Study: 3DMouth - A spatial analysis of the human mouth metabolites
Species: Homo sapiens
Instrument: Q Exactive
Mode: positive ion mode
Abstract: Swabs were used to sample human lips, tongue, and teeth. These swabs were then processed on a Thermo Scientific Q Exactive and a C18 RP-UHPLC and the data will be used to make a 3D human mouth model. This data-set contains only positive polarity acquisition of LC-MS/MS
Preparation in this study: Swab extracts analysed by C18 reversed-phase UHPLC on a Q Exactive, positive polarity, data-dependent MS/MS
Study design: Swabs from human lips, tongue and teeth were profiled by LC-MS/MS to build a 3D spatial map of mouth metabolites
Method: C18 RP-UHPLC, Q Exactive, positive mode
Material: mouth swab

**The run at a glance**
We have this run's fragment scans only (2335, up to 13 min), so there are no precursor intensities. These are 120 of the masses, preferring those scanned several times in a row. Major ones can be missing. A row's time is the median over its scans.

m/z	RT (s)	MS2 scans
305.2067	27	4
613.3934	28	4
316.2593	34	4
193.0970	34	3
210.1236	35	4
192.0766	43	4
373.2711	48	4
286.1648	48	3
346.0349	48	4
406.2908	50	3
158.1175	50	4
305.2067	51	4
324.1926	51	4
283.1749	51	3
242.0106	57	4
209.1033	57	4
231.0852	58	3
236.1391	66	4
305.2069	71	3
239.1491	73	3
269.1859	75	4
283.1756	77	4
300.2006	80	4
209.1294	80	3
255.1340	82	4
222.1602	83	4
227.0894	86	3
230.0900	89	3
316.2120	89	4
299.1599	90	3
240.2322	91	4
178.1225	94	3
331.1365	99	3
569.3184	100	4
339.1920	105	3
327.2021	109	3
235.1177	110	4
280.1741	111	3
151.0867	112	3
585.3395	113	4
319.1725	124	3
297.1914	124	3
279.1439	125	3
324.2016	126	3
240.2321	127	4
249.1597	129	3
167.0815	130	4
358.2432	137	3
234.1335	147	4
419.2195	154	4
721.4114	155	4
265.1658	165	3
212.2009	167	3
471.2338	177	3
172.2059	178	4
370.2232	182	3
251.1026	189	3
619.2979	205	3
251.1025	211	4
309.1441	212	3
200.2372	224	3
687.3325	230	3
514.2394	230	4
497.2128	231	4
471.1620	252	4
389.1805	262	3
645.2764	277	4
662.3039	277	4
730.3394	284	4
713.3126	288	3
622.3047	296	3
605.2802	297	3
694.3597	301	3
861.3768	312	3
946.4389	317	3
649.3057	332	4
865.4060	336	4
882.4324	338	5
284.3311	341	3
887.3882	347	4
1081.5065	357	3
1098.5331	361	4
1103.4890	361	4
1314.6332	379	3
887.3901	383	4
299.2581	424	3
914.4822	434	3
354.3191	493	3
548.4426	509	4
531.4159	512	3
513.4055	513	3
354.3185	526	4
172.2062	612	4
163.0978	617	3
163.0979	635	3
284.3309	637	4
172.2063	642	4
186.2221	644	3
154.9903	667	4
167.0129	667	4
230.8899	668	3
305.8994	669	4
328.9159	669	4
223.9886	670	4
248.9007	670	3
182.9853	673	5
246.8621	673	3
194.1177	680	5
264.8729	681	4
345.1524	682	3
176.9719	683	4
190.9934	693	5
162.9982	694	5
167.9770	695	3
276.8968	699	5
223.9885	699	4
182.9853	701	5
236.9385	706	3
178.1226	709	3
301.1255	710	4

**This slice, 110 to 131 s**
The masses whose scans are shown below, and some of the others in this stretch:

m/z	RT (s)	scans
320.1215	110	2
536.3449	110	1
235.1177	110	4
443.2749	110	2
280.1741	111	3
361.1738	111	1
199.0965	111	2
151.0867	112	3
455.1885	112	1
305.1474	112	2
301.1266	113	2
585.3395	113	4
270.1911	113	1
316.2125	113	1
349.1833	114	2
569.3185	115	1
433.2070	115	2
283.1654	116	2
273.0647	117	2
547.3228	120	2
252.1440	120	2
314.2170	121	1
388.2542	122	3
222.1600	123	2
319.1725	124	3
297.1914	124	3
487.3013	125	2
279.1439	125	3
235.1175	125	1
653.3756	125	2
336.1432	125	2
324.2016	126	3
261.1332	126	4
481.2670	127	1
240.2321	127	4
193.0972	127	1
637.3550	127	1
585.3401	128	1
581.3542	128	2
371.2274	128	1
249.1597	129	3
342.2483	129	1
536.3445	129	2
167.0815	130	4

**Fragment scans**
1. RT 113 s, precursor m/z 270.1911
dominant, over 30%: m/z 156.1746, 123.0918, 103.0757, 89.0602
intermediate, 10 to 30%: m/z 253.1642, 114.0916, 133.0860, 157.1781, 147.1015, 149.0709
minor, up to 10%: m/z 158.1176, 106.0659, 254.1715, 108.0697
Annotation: Composition C11H28NO6+; not identified further. (p = 1.00). Likely class: Organooxygen compounds.
Assigned peaks: 89.0602 C4H9O2+ | 103.0757 C5H11O2+ | 133.0860 C6H13O3+ | 147.1015 C7H15O3+ | 156.1746 C10H22N+ | 158.1176 C8H16NO2+ | 253.1642 C11H25O6+ loss of NH3

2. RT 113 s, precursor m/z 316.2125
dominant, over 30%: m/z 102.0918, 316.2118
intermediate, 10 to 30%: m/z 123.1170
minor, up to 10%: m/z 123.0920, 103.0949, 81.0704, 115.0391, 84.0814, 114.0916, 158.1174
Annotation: C16H30NO5+; most likely C16H29NO5 as [M+H]+. No structure assigned. (p = 0.91). Likely class: Fatty Acyls.
Chance of each structure for C16H29NO5 [M+H]+: COC(=O)CCC(=O)OCCN1C(C)(C)CC(O)CC1(C)C (11%) | CC1(C)CC(OC(=O)CCCC(=O)O)CC(C)(C)N1CCO (in silico) (3%) | COC(=O)CCC(=O)OC1CC(C)(C)N(CCO)C(C)(C)C1 (in silico) (3%) | not listed (83%)
Assigned peaks: 81.0704 C6H9+ | 84.0814 C5H10N+ | 102.0918 C5H12NO+ | 114.0916 C6H12NO+ | 115.0391 C5H7O3+ | 123.1170 C9H15+ loss of C7H15NO5 | 158.1174 C8H16NO2+ loss of C8H14O3 | 316.2118 C16H30NO5+ (precursor)

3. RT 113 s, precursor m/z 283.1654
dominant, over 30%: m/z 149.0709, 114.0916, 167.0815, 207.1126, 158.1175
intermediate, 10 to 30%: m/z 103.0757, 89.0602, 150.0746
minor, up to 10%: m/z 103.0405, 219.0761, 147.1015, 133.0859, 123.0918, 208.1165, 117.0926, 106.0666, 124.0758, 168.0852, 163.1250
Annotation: C14H23N2O4+; most likely C14H22N2O4 as [M+H]+. No structure assigned. (p = 0.97).
Assigned peaks: 103.0405 C4H7O3+ loss of C10H16N2O | 103.0757 C5H11O2+ loss of C9H12N2O2 | 106.0666 C7H8N+ loss of C7H15NO4 | 114.0916 C6H12NO+ loss of C8H11NO3 | 117.0926 C6H13O2+ loss of C8H10N2O2 | 123.0918 C7H11N2+ loss of C7H12O4 | 124.0758 C7H10NO+ loss of C7H13NO3 | 147.1015 C7H15O3+ loss of C7H8N2O | 149.0709 C8H9N2O+ loss of C6H14O3 | 158.1175 C8H16NO2+ loss of C6H7NO2 | 163.1250 C10H15N2+ loss of C4H8O4 | 167.0815 C8H11N2O2+ loss of C6H12O2 | 207.1126 C11H15N2O2+ loss of C3H8O2

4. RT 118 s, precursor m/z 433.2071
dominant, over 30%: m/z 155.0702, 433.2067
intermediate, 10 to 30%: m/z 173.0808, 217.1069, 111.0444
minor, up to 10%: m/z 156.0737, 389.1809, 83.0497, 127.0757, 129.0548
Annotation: [M+H]+ of C20H32O10; best candidate, uncertain: 1,4,7,14,17,20-hexaoxacyclohexacosane-8,13,21,26-tetrone, O=C1CCCCC(=O)OCCOCCOC(=O)CCCCC(=O)OCCOCCO1. (p = 0.67). Likely class: Carboxylic acids and derivatives.
Chance of each structure for C20H32O10 [M+H]+: 1,4,7,14,17,20-hexaoxacyclohexacosane-8,13,21,26-tetrone, O=C1CCCCC(=O)OCCOCCOC(=O)CCCCC(=O)OCCOCCO1 (67%) | not listed (33%)
Assigned peaks: 83.0497 C5H7O+ | 111.0444 C6H7O2+ | 127.0757 C7H11O2+ | 129.0548 C6H9O3+ | 217.1069 C10H17O5+ | 389.1809 C18H29O9+ loss of C2H4O | 433.2067 C20H33O10+ (precursor)

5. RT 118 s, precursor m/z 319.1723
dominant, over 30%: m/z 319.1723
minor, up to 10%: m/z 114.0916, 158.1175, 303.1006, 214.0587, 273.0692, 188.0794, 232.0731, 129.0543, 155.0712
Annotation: Composition C13H28NaO7+; not identified further. Another ion of the same compound would help confirm this.

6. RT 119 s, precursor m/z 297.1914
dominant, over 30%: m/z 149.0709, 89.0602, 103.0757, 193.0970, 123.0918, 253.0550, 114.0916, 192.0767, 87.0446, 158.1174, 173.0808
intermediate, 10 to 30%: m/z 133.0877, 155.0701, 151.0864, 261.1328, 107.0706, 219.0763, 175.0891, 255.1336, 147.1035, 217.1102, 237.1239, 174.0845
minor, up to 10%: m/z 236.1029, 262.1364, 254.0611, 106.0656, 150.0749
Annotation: C13H29O7+; most likely C13H28O7 as [M+H]+. No structure assigned. Some main peaks are unassigned, so the spectrum may be mixed.

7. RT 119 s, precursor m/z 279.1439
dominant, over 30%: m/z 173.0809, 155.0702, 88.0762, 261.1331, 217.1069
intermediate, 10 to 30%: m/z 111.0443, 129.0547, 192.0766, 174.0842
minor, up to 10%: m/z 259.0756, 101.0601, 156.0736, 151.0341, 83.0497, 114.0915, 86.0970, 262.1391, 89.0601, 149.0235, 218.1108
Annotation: Tentatively O=C(CCCCC(=O)OCCOCCO)OCCO or a related isomer (C12H22O7, [M+H]+). (p = 0.52). Likely class: Fatty Acyls.
Chance of each structure for C12H22O7 [M+H]+: O=C(CCCCC(=O)OCCOCCO)OCCO (27%) | 6-[2-[2-(2-hydroxyethoxy)ethoxy]ethoxy]-6-oxohexanoic acid, O=C(O)CCCCC(=O)OCCOCCOCCO (3%) | not listed (70%)
Assigned peaks: 83.0497 C5H7O+ loss of C7H16O6 | 89.0601 C4H9O2+ loss of C8H14O5 | 101.0601 C5H9O2+ loss of C7H14O5 | 111.0443 C6H7O2+ | 129.0547 C6H9O3+ loss of C6H14O4 | 149.0235 C8H5O3+ | 217.1069 C10H17O5+ loss of C2H6O2 | 261.1331 C12H21O6+ loss of H2O

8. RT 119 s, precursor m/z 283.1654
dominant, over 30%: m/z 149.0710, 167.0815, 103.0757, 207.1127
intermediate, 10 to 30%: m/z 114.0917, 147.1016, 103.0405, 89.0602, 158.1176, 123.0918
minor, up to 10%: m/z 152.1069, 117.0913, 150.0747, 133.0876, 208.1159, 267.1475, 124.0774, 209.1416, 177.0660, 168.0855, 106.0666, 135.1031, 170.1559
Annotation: Best ion formula, uncertain: C14H23N2O4+. (p = 0.53).
Assigned peaks: 103.0405 C4H7O3+ loss of C10H16N2O | 103.0757 C5H11O2+ loss of C9H12N2O2 | 106.0666 C7H8N+ loss of C7H15NO4 | 114.0917 C6H12NO+ loss of C8H11NO3 | 117.0913 C6H13O2+ loss of C8H10N2O2 | 123.0918 C7H11N2+ loss of C7H12O4 | 124.0774 C7H10NO+ loss of C7H13NO3 | 135.1031 C6H15O3+ loss of C8H8N2O | 147.1016 C7H15O3+ loss of C7H8N2O | 149.0710 C8H9N2O+ loss of C6H14O3 | 152.1069 C9H14NO+ loss of C5H9NO3 | 158.1176 C8H16NO2+ loss of C6H7NO2 | 167.0815 C8H11N2O2+ loss of C6H12O2 | 170.1559 C10H20NO+ loss of C4H3NO3 | 207.1127 C11H15N2O2+ loss of C3H8O2

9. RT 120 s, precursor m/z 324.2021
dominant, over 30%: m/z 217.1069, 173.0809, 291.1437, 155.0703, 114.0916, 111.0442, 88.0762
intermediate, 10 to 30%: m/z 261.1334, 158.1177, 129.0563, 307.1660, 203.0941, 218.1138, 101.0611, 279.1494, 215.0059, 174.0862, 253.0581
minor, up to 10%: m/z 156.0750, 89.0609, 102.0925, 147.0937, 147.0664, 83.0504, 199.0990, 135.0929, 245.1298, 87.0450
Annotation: Best ion formula, uncertain: C14H30NO7+. This scan alone may not settle the call. (p = 0.90).
Assigned peaks: 83.0504 C5H7O+ | 87.0450 C4H7O2+ | 89.0609 C4H9O2+ | 101.0611 C5H9O2+ | 111.0442 C6H7O2+ | 129.0563 C6H9O3+ | 147.0664 C6H11O4+ loss of C8H19NO3 | 158.1177 C8H16NO2+ loss of C6H14O5 | 261.1334 C12H21O6+

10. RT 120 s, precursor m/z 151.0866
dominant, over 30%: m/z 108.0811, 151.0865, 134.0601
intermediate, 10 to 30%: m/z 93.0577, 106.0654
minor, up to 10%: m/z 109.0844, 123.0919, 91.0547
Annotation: Composition C8H11N2O+; not identified further. (p = 1.00). Likely class: Benzene and substituted derivatives.
Assigned peaks: 91.0547 C7H7+ loss of CH4N2O | 106.0654 C7H8N+ loss of CH3NO | 108.0811 C7H10N+ loss of HNCO | 123.0919 C7H11N2+ loss of CO | 134.0601 C8H8NO+ loss of NH3 | 151.0865 C8H11N2O+ (precursor)

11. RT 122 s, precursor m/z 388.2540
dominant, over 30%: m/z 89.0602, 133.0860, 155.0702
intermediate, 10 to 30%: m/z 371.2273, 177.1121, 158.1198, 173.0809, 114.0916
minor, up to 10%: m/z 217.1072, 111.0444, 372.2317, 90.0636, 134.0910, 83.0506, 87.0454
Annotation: [M+NH4]+ of C16H34O9; best candidate, uncertain: Octaethylene glycol, OCCOCCOCCOCCOCCOCCOCCOCCO. (p = 0.54). Likely class: Organooxygen compounds.
Chance of each structure for C16H34O9 [M+NH4]+: Octaethylene glycol, OCCOCCOCCOCCOCCOCCOCCOCCO (54%) | not listed (46%)
Assigned peaks: 83.0506 C5H7O+ | 87.0454 C4H7O2+ | 89.0602 C4H9O2+ | 111.0444 C6H7O2+ | 133.0860 C6H13O3+ | 177.1121 C8H17O4+ | 371.2273 C16H35O9+ loss of NH3

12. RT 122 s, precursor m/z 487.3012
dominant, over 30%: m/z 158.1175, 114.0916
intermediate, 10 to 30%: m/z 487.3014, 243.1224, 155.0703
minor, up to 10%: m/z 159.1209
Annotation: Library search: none. Ranked ion formulas (unconfirmed): C24H43N2O8+ 0.34.

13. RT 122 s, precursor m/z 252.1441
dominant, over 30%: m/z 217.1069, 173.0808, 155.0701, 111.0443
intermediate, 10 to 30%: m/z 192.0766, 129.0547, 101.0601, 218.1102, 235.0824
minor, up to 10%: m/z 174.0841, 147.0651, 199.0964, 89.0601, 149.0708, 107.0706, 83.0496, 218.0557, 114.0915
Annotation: Tentatively 6-[2-(2-hydroxyethoxy)ethoxy]-6-oxohexanoic acid, O=C(O)CCCCC(=O)OCCOCCO or a related isomer (C10H18O6, [M+NH4]+). (p = 0.52).
Chance of each structure for C10H18O6 [M+NH4]+: 6-[2-(2-hydroxyethoxy)ethoxy]-6-oxohexanoic acid, O=C(O)CCCCC(=O)OCCOCCO (41%) | bis(2-hydroxyethyl) hexanedioate, O=C(CCCCC(=O)OCCO)OCCO (22%) | bis(2-hydroxyethyl) 3-methylpentanedioate, CC(CC(=O)OCCO)CC(=O)OCCO (4%) | not listed (33%)
Assigned peaks: 83.0496 C5H7O+ | 89.0601 C4H9O2+ loss of C6H13NO4 | 101.0601 C5H9O2+ loss of C5H13NO4 | 107.0706 C4H11O3+ loss of C6H11NO3 | 111.0443 C6H7O2+ | 129.0547 C6H9O3+ | 147.0651 C6H11O4+ loss of C4H11NO2 | 199.0964 C10H15O4+ loss of 2 H2O + NH3 | 217.1069 C10H17O5+ loss of H2O + NH3

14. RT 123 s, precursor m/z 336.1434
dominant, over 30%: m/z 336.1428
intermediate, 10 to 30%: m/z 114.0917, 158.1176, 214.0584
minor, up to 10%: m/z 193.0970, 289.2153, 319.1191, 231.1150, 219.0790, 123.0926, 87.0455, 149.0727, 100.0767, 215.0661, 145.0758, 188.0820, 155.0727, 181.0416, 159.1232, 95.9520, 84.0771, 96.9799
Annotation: Best ion formula, uncertain: C16H19N5NaO2+. This scan alone may not settle the call. (p = 0.70).
Assigned peaks: 87.0455 C4H7O2+ | 100.0767 C5H10NO+ | 114.0917 C6H12NO+ | 123.0926 C7H11N2+ | 145.0758 C9H9N2+ loss of C7H10N3NaO2 | 149.0727 C8H9N2O+ loss of C8H10N3NaO | 158.1176 C8H16NO2+ loss of C8H3N4Na | 188.0820 C10H10N3O+ loss of C6H9N2NaO | 214.0584 C9H9N3NaO2+ loss of C7H10N2 | 231.1150 C13H15N2O2+ loss of C3H4N3Na | 319.1191 C16H16N4NaO2+ loss of NH3 | 336.1428 C16H19N5NaO2+ (precursor)

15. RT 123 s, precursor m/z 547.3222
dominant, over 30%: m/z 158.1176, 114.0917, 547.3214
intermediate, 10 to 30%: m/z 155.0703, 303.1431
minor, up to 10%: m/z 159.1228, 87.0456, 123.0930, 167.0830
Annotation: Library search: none. Ranked ion formulas (unconfirmed): C30H47N2O5S+ 0.09. Low-mass fragments fit 123.0930 C7H11N2+, 87.0456 C4H7O2+.

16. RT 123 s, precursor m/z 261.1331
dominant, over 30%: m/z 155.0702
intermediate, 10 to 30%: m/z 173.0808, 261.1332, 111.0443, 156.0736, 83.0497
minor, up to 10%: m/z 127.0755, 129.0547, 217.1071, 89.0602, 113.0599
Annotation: Probably not a sample metabolite as such: magnesium adduct ion, MgC12H19N3O2+. (p = 0.65)

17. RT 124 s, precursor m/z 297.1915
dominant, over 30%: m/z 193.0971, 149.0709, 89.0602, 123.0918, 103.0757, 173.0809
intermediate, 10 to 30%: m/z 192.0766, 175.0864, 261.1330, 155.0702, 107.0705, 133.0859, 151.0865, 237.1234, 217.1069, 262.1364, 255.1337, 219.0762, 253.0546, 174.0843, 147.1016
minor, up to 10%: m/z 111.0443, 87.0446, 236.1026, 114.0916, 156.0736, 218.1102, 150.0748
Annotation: C13H29O7+; most likely C13H28O7 as [M+H]+. No structure assigned. Some main peaks are unassigned, so the spectrum may be mixed.

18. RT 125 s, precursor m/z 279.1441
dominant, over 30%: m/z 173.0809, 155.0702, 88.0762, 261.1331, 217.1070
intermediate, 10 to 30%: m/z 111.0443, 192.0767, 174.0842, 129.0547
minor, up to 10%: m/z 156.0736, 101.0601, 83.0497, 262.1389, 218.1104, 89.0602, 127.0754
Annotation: Tentatively O=C(CCCCC(=O)OCCOCCO)OCCO or a related isomer (C12H22O7, [M+H]+). (p = 0.52). Likely class: Fatty Acyls.
Chance of each structure for C12H22O7 [M+H]+: O=C(CCCCC(=O)OCCOCCO)OCCO (27%) | 6-[2-[2-(2-hydroxyethoxy)ethoxy]ethoxy]-6-oxohexanoic acid, O=C(O)CCCCC(=O)OCCOCCOCCO (3%) | not listed (70%)
Assigned peaks: 83.0497 C5H7O+ loss of C7H16O6 | 89.0602 C4H9O2+ loss of C8H14O5 | 101.0601 C5H9O2+ loss of C7H14O5 | 111.0443 C6H7O2+ | 127.0754 C7H11O2+ loss of C5H12O5 | 129.0547 C6H9O3+ loss of C6H14O4 | 217.1070 C10H17O5+ loss of C2H6O2 | 261.1331 C12H21O6+ loss of H2O

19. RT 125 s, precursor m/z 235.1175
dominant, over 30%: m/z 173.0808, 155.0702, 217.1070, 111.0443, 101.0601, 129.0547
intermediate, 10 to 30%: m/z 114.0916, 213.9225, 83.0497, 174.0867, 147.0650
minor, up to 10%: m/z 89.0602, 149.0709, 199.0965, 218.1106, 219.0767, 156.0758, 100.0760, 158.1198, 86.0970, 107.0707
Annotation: C10H19O6+; most likely C10H18O6 as [M+H]+. No structure assigned. (p = 0.99).
Chance of each structure for C10H18O6 [M+H]+: 6-[2-(2-hydroxyethoxy)ethoxy]-6-oxohexanoic acid, O=C(O)CCCCC(=O)OCCOCCO (10%) | bis(2-hydroxyethyl) hexanedioate, O=C(CCCCC(=O)OCCO)OCCO (6%) | not listed (84%)
Assigned peaks: 83.0497 C5H7O+ loss of C5H12O5 | 89.0602 C4H9O2+ loss of C6H10O4 | 101.0601 C5H9O2+ loss of C5H10O4 | 107.0707 C4H11O3+ loss of C6H8O3 | 111.0443 C6H7O2+ | 129.0547 C6H9O3+ loss of C4H10O3 | 147.0650 C6H11O4+ loss of C4H8O2 | 199.0965 C10H15O4+ loss of 2 H2O | 217.1070 C10H17O5+ loss of H2O

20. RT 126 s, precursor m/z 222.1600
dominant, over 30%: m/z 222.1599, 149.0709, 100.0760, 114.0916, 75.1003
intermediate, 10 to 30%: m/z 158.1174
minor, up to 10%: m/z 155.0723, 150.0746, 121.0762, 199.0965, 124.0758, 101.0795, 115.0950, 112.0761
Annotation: C12H20N3O+; most likely C12H19N3O as [M+H]+. No structure assigned. (p = 0.87). Likely class: Benzene and substituted derivatives.
Chance of each structure for C12H19N3O [M+H]+: 3-(5-amino-2-methylphenyl)-1,1-diethylurea, CCN(CC)C(=O)Nc1cc(N)ccc1C (5%) | 3-(3-amino-4-methylphenyl)-1,1-diethylurea, CCN(CC)C(=O)Nc1ccc(C)c(N)c1 (5%) | 3-(3-amino-2-methylphenyl)-1,1-diethylurea, CCN(CC)C(=O)Nc1cccc(N)c1C (4%) | not listed (86%)
Assigned peaks: 100.0760 C5H10NO+ loss of C7H10N2 | 112.0761 C6H10NO+ loss of C6H10N2 | 114.0916 C6H12NO+ loss of C6H8N2 | 121.0762 C7H9N2+ loss of C5H11NO | 124.0758 C7H10NO+ loss of C5H10N2 | 149.0709 C8H9N2O+ loss of C4H11N | 222.1599 C12H20N3O+ (precursor)

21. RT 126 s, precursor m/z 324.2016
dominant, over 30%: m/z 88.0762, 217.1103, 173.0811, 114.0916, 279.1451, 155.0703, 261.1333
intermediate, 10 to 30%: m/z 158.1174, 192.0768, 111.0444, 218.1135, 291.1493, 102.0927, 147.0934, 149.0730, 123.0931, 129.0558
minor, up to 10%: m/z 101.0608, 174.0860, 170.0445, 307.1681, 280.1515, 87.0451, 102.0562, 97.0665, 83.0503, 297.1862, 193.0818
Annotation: Composition C14H30NO7+; not identified further. This scan alone may not settle the call. (p = 0.92).
Assigned peaks: 83.0503 C5H7O+ | 87.0451 C4H7O2+ | 97.0665 C6H9O+ | 101.0608 C5H9O2+ | 111.0444 C6H7O2+ | 129.0558 C6H9O3+ | 158.1174 C8H16NO2+ loss of C6H14O5 | 170.0445 C7H8NO4+ | 261.1333 C12H21O6+ | 279.1451 C12H23O7+ loss of C2H7N

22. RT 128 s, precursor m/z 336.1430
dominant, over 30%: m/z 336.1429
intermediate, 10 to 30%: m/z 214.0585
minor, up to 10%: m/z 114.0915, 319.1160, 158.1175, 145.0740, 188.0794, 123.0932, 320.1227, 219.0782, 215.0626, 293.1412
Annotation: C16H19N5NaO2+; most likely C16H19N5O2 as [M+Na]+. No structure assigned. (p = 0.89).
Assigned peaks: 114.0915 C6H12NO+ | 123.0932 C7H11N2+ | 158.1175 C8H16NO2+ loss of C8H3N4Na | 188.0794 C8H11N3NaO+ loss of C8H8N2O | 214.0585 C9H9N3NaO2+ loss of C7H10N2 | 319.1160 C16H16N4NaO2+ loss of NH3 | 336.1429 C16H19N5NaO2+ (precursor)

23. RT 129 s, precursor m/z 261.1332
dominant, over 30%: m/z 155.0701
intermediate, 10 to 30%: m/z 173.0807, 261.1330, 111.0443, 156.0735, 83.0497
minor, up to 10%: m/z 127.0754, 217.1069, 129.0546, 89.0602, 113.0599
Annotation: Probably not a sample metabolite as such: magnesium adduct ion, MgC12H19N3O2+. (p = 0.65)

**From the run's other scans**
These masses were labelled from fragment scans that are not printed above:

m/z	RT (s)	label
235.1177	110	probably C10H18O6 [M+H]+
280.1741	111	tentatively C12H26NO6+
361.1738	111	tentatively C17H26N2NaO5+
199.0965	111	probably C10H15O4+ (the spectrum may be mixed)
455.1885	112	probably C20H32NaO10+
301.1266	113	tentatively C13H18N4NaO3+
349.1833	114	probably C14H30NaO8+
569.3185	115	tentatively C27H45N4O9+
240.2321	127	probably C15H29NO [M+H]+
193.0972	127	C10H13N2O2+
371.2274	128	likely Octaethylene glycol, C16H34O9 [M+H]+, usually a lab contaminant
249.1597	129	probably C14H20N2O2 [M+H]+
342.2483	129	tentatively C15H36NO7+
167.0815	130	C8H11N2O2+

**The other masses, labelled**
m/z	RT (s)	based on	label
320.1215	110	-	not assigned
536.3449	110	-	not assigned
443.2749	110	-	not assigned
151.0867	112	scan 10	C8H11N2O+
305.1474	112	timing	probably [M+Na]+ of the molecule that gives 283.1654 (C14H22N2O4)
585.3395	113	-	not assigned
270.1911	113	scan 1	C11H28NO6+, in a PEG-type series, so probably a contaminant
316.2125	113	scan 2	probably C16H29NO5 [M+H]+
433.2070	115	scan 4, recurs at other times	tentatively 1,4,7,14,17,20-hexaoxacyclohexacosane-8,13,21,26-tetrone, C20H32O10 [M+H]+, usually a lab contaminant (perhaps background, or a peak's tail)
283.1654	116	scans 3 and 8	probably C14H22N2O4 [M+H]+
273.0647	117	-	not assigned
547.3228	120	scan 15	not assigned
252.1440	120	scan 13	tentatively 6-[2-(2-hydroxyethoxy)ethoxy]-6-oxohexanoic acid or an isomer, C10H18O6 [M+NH4]+, usually a lab contaminant
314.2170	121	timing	probably [M+NH4]+ of the molecule that gives 297.1914 (C13H28O7), in a PEG-type series, so probably a contaminant
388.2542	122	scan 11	tentatively Octaethylene glycol, C16H34O9 [M+NH4]+, usually a lab contaminant
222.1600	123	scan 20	probably C12H19N3O [M+H]+
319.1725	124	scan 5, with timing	probably [M+Na]+ of the molecule that gives 297.1914 (C13H28O7), in a PEG-type series, so probably a contaminant
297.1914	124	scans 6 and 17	probably C13H28O7 [M+H]+ (the spectrum may be mixed), in a PEG-type series, so probably a contaminant
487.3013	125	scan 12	not assigned
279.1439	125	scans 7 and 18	tentatively O=C(CCCCC(=O)OCCOCCO)OCCO or an isomer, C12H22O7 [M+H]+, usually a lab contaminant
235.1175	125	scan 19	probably C10H18O6 [M+H]+
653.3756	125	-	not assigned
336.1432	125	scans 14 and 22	probably C16H19N5O2 [M+Na]+
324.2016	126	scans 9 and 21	tentatively C14H30NO7+
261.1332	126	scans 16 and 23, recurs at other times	probably a magnesium adduct ion (perhaps background, or a peak's tail)
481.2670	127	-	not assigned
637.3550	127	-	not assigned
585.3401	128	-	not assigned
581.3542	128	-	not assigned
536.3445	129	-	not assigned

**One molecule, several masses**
- At 116 s, 2 masses probably come from one molecule, C14H22N2O4: 283.1654 [M+H]+ and 305.1474 [M+Na]+.
- At 124 s, 3 masses probably come from one molecule, C13H28O7, in a PEG-type series, so probably a contaminant: 297.1914 [M+H]+, 319.1725 [M+Na]+ and 314.2170 [M+NH4]+.